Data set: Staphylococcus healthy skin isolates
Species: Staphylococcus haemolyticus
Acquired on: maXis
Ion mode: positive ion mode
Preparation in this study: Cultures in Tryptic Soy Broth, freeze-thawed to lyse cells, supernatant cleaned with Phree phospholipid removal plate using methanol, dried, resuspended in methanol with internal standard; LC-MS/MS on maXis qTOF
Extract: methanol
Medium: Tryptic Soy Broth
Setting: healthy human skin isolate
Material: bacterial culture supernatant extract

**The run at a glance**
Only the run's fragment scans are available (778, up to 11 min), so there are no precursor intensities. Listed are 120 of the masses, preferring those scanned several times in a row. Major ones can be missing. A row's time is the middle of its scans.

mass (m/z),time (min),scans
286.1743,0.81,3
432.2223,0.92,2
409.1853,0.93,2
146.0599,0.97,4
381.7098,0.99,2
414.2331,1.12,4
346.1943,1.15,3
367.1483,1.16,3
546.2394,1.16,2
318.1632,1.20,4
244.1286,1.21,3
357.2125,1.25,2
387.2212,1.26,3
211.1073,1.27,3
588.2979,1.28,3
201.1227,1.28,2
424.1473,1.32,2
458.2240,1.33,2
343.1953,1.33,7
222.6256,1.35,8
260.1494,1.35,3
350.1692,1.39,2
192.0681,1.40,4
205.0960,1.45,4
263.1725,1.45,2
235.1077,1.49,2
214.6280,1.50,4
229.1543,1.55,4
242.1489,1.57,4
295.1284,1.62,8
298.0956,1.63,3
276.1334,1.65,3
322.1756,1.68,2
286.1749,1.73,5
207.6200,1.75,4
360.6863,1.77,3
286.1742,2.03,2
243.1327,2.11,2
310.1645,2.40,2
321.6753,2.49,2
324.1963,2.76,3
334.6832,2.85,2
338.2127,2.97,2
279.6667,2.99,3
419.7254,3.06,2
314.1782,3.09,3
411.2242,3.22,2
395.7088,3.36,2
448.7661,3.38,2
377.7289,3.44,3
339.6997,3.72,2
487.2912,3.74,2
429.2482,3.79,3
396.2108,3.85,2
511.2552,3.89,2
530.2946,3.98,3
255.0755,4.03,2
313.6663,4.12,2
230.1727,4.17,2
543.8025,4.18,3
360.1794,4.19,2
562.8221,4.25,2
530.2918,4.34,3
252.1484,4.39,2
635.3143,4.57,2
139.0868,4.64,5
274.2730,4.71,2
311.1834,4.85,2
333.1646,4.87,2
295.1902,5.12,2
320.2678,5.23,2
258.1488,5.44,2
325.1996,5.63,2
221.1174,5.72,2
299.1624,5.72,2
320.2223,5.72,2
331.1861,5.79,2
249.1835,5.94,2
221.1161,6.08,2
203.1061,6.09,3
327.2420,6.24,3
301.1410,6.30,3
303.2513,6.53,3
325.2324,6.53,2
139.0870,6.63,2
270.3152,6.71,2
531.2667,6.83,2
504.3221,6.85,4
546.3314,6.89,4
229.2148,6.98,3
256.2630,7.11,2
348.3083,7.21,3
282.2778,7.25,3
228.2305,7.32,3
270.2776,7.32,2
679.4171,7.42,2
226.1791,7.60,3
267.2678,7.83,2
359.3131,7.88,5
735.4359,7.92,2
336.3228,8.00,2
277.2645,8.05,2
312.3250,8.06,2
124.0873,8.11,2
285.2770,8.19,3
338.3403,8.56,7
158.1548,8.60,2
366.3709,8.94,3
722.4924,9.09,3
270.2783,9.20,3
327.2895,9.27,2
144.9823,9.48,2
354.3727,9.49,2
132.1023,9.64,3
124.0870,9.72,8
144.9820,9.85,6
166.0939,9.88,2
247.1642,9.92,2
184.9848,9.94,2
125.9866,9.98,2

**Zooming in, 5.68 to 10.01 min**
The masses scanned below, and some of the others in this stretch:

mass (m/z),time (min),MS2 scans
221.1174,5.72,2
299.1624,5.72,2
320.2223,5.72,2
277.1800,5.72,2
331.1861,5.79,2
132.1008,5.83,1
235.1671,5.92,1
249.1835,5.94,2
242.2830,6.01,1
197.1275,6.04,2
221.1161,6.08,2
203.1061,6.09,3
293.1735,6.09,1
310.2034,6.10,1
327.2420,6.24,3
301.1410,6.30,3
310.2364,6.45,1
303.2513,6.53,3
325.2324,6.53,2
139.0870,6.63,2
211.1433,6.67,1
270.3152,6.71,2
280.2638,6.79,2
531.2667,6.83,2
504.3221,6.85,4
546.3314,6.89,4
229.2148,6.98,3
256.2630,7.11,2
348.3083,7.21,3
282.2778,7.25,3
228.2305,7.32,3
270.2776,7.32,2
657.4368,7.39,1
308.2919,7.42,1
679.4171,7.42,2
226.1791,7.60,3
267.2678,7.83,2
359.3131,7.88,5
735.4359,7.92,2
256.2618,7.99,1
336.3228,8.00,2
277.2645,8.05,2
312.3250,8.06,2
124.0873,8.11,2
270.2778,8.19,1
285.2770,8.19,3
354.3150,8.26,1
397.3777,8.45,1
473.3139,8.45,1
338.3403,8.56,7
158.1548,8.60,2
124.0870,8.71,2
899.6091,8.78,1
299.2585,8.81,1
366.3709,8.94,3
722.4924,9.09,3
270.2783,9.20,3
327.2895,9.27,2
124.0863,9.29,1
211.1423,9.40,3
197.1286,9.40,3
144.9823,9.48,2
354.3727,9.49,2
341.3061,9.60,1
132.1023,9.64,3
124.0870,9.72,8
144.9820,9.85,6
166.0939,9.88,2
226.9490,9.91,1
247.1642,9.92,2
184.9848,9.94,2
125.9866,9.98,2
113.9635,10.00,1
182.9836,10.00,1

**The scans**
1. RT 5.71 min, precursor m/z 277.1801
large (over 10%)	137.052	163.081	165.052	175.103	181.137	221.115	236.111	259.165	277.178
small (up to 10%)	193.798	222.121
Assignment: Ion formula probably C17H25O3+. A better scan would help confirm this.

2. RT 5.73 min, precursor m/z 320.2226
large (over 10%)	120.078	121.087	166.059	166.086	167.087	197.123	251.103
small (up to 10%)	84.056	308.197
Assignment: [M+H]+ of C19H29NO3, probably Phe-C10:0, CCCCCCCCCC(=O)NC(Cc1ccccc1)C(=O)O. Confidence 0.75. Likely class: Carboxylic acids and derivatives.
Candidates for C19H29NO3 [M+H]+, with the chance of each: Phe-C10:0, CCCCCCCCCC(=O)NC(Cc1ccccc1)C(=O)O 75% | other 25%

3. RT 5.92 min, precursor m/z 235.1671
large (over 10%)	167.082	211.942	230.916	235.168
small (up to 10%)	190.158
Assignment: Ion formula probably C15H23O2+. A better scan would help confirm this.

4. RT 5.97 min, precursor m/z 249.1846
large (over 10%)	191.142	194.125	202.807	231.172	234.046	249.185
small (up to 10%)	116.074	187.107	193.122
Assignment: Precursor loses C4H8 to 193.122. Ion formula probably C16H25O2+. A better scan would help confirm this.

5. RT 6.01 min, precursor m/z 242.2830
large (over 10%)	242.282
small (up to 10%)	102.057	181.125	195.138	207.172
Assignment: The ion is C16H36N+.

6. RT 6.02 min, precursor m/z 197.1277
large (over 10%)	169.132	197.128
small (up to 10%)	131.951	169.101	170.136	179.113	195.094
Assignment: Precursor loses CO to 169.132. Ion formula probably C10H17N2O2+. Confidence 0.59.
Candidates for C10H16N2O2 [M+H]+, with the chance of each: 3-ethyl-1-(2-methylcyclopropyl)piperazine-2,5-dione, CCC1NC(=O)CN(C2CC2C)C1=O 14% | other 86%

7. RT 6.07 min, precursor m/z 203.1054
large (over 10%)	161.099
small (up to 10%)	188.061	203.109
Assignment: The ion is C13H15O2+. A better scan would help confirm this. Much of the strong signal is not assigned to this ion.

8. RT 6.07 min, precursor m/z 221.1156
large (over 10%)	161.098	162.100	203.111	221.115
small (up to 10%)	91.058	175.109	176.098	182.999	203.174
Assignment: The ion is C13H17O3+. A better scan would help confirm this. Confidence 0.95.

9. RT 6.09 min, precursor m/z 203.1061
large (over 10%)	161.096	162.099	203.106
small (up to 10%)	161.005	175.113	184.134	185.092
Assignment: Precursor loses C2H2O to 161.096. [M+H]+ of C13H14O2; a weak lead is CC(=O)c1ccc2c(c1)C=CC(C)(C)O2 or something close to it. A better scan would help confirm this. Confidence 0.57.
Candidates for C13H14O2 [M+H]+, with the chance of each: CC(=O)c1ccc2c(c1)C=CC(C)(C)O2 40% | octadecanoyl-[ACP], C=C(C)C1Cc2cc(C(C)=O)ccc2O1 8% | other 52%

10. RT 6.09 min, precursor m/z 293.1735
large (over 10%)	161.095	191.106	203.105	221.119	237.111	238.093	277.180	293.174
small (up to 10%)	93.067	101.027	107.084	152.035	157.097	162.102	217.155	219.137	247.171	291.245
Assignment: Precursor loses C4H8 to 237.111. Assigned product ions: 237.111 C13H17O4+, 221.119 C13H17O3+, 161.095 C11H13O+. Ion formula probably C17H25O4+. Confidence 0.80.

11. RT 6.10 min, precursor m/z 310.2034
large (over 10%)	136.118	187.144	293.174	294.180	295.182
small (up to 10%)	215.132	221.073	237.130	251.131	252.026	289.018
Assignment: Candidate ion formulas, none certain: C17H28NO4+ 0.19. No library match.

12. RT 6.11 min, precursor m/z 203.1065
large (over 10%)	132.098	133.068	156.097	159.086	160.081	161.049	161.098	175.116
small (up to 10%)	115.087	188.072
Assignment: Precursor loses C2H2O to 161.098. The ion is C13H15O2+. A better scan would help confirm this. Confidence 0.98.

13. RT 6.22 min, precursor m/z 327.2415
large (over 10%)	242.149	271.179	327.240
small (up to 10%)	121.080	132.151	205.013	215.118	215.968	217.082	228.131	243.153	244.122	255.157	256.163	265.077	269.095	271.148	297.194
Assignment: Precursor loses C4H8 to 271.179. Ion formula probably C21H31N2O+. A better scan would help confirm this.

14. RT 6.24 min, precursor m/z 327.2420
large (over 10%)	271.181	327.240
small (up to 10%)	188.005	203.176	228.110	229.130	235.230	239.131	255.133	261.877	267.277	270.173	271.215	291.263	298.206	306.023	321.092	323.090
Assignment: Precursor loses C4H8 to 271.181. Likely formula C21H30N2O ([M+H]+, ion C21H31N2O+). A better scan would help confirm this. Confidence 0.81.

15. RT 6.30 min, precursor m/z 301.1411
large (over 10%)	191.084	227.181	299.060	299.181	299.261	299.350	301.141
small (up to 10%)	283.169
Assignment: Ion formula probably C16H22NaO4+. A better scan would help confirm this.

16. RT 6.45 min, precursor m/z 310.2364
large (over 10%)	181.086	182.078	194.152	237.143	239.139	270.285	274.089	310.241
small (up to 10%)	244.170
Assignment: Fragments: 194.152 C12H20NO+, 181.086 C10H13O3+. Ion formula probably C18H32NO3+. Confidence 0.51.

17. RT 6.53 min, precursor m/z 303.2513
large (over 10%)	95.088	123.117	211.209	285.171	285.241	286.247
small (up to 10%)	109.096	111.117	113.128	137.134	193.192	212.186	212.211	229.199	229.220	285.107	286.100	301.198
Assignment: Precursor loses H2O to 285.241. A weak lead: MG 14:0, C17H34O4, [M+H]+. A better scan would help confirm this. Confidence 0.55.

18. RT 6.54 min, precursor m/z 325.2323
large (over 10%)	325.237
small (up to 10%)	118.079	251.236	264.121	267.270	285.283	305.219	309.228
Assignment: Appears at about the same time as scan 17, and the two masses fit one molecule, C17H34O4, as [M+H]+ there and [M+Na]+ here. So this ion is probably C17H34NaO4+.

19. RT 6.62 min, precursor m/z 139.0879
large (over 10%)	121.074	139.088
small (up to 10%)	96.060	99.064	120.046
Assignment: Ion formula probably C7H11N2O+. A better scan would help confirm this.

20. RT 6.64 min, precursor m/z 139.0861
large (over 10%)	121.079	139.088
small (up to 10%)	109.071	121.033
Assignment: The ion is C7H11N2O+. A better scan would help confirm this.

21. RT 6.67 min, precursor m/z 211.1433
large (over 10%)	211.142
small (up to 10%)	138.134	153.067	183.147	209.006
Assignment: Precursor loses CO to 183.147. Ion formula probably C11H19N2O2+. Confidence 0.54.
Candidates for C11H18N2O2 [M+H]+, with the chance of each: Cyclo(proline-leucine), CC(C)CC1NC(=O)C2CCCN2C1=O 30% | other 70%

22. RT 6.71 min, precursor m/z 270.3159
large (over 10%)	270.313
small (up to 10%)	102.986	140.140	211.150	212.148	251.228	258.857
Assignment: Ion formula probably C18H40N+. A better scan would help confirm this.

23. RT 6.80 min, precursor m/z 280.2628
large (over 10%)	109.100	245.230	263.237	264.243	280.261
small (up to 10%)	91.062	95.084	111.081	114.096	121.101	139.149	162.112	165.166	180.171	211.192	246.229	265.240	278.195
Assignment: Precursor loses NH3 to 263.237. Fragments: 263.237 C18H31O+, 139.149 C10H19+, 121.101 C9H13+, 111.081 C7H11O+, 109.100 C8H13+, 95.084 C7H11+. Ion formula probably C18H34NO+.

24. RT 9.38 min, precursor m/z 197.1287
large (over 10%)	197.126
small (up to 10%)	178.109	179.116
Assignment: Likely formula C10H16N2O2 ([M+H]+, ion C10H17N2O2+). A better scan would help confirm this. Confidence 0.83.
Candidates for C10H16N2O2 [M+H]+, with the chance of each: CC12CNCC(C)(CN(C=O)C1)C2=O 8% | 2-(oxolan-2-yl)-4-propan-2-yl-1,4-dihydroimidazol-5-one, CC(C)C1N=C(C2CCCO2)NC1=O 4% | 2-(oxolan-3-yl)-4-propan-2-yl-1,4-dihydroimidazol-5-one, CC(C)C1N=C(C2CCOC2)NC1=O 3% | other 85%

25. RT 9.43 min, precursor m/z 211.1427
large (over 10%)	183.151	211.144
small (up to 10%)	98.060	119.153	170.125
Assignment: Ion formula probably C11H19N2O2+.

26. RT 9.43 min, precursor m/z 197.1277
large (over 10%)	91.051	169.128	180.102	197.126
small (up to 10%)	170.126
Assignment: Precursor loses NH3 to 180.102. Ion formula probably C10H17N2O2+. A better scan would help confirm this.

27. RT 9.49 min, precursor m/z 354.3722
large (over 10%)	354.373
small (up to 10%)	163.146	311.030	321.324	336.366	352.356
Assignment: Ion formula probably C23H48NO+.

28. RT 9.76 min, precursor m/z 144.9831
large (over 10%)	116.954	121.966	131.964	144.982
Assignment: Ion formula probably C5H2N2NaS+. A better scan would help confirm this. Much of the strong signal is not assigned to this ion.

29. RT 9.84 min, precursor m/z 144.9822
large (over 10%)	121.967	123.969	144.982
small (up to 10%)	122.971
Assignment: Ion formula probably C5H2N2NaS+. A better scan would help confirm this.

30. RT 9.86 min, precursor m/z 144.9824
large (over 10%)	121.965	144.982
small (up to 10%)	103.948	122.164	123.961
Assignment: The ion is C5H2N2NaS+. A better scan would help confirm this.

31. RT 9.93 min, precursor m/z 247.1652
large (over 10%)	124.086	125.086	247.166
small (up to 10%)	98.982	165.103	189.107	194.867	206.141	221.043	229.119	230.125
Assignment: The ion is C12H19N6+. A better scan would help confirm this. Confidence 0.97.

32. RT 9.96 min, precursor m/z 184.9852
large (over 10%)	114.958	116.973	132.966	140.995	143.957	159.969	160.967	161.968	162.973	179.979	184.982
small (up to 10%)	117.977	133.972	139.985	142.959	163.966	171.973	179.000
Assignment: Reads as inorganic or metal-containing ion. Confidence 0.80.

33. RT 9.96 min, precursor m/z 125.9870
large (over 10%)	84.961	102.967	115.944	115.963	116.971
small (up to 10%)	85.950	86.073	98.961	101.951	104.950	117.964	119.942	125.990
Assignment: Reads as inorganic or metal-containing ion. Confidence 0.80.

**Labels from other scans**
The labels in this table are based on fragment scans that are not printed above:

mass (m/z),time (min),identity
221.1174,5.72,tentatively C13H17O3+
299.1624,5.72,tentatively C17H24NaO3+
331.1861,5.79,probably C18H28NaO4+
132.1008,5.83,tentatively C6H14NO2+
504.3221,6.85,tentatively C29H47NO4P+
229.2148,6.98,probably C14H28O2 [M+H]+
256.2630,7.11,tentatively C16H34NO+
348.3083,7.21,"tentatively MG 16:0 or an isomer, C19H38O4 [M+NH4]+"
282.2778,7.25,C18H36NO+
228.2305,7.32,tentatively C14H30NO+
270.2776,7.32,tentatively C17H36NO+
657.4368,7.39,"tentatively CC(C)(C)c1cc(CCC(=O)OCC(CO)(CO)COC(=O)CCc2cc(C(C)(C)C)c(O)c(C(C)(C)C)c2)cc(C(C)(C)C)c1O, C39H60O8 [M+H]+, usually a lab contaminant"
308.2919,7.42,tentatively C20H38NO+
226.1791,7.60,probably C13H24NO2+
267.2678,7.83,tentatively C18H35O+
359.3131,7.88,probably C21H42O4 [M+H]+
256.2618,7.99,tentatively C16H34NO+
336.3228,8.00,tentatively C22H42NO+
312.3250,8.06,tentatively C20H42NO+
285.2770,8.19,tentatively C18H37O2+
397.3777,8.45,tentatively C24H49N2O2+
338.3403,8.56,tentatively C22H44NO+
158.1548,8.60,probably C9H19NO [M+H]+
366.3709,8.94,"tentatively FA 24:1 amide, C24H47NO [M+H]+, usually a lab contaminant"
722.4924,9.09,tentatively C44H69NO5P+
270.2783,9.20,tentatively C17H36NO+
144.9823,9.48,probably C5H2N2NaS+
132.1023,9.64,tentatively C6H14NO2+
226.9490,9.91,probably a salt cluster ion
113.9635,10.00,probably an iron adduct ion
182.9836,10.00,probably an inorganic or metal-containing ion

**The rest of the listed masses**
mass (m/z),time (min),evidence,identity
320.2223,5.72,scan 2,"likely Phe-C10:0, C19H29NO3 [M+H]+"
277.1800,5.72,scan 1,tentatively C17H25O3+
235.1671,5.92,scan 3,tentatively C15H23O2+
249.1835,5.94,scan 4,tentatively C16H25O2+
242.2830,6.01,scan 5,probably C16H36N+
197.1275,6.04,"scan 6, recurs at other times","tentatively C10H17N2O2+ (perhaps background, or a peak's tail)"
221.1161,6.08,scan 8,probably C13H17O3+
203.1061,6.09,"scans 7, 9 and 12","tentatively CC(=O)c1ccc2c(c1)C=CC(C)(C)O2 or an isomer, C13H14O2 [M+H]+"
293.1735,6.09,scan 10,tentatively C17H25O4+
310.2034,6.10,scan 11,unlabelled
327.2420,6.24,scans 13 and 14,probably C21H30N2O [M+H]+
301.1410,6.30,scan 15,tentatively C16H22NaO4+
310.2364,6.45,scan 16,tentatively C18H32NO3+
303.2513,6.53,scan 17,"tentatively MG 14:0, C17H34O4 [M+H]+"
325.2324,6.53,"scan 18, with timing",probably [M+Na]+ of the molecule that gives 303.2513 (tentatively MG 14:0)
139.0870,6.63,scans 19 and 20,tentatively C7H11N2O+
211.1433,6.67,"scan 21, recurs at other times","tentatively C11H19N2O2+ (perhaps background, or a peak's tail)"
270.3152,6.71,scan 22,tentatively C18H40N+
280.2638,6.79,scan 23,tentatively C18H34NO+
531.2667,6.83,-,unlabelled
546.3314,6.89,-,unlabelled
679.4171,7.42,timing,"probably [M+Na]+ of the molecule that gives 657.4368 (C39H60O8), usually a lab contaminant"
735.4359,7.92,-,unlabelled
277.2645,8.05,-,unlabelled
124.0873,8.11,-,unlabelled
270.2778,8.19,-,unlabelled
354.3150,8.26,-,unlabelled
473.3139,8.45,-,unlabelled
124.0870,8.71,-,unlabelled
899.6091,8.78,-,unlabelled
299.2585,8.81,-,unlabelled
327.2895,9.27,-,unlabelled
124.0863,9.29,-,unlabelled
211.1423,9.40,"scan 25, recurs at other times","tentatively C11H19N2O2+ (perhaps background, or a peak's tail)"
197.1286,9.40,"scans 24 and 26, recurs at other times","probably C10H16N2O2 [M+H]+ (perhaps background, or a peak's tail)"
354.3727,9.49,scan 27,tentatively C23H48NO+
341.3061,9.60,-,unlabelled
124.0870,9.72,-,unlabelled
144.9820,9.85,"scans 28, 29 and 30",tentatively C5H2N2NaS+ (the spectrum may be mixed)
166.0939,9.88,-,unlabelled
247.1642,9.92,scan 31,probably C12H19N6+
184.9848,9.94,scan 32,probably an inorganic or metal-containing ion
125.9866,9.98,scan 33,probably an inorganic or metal-containing ion

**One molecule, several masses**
- At 6.53 min, 2 masses probably come from one molecule, tentatively MG 14:0 (C17H34O4): 303.2513 [M+H]+ and 325.2324 [M+Na]+.
- At 7.39 min, 2 masses probably come from one molecule, tentatively CC(C)(C)c1cc(CCC(=O)OCC(CO)(CO)COC(=O)CCc2cc(C(C)(C)C)c(O)c(C(C)(C)C)c2)cc(C(C)(C)C)c1O (C39H60O8), usually a lab contaminant: 657.4368 [M+H]+ and 679.4171 [M+Na]+.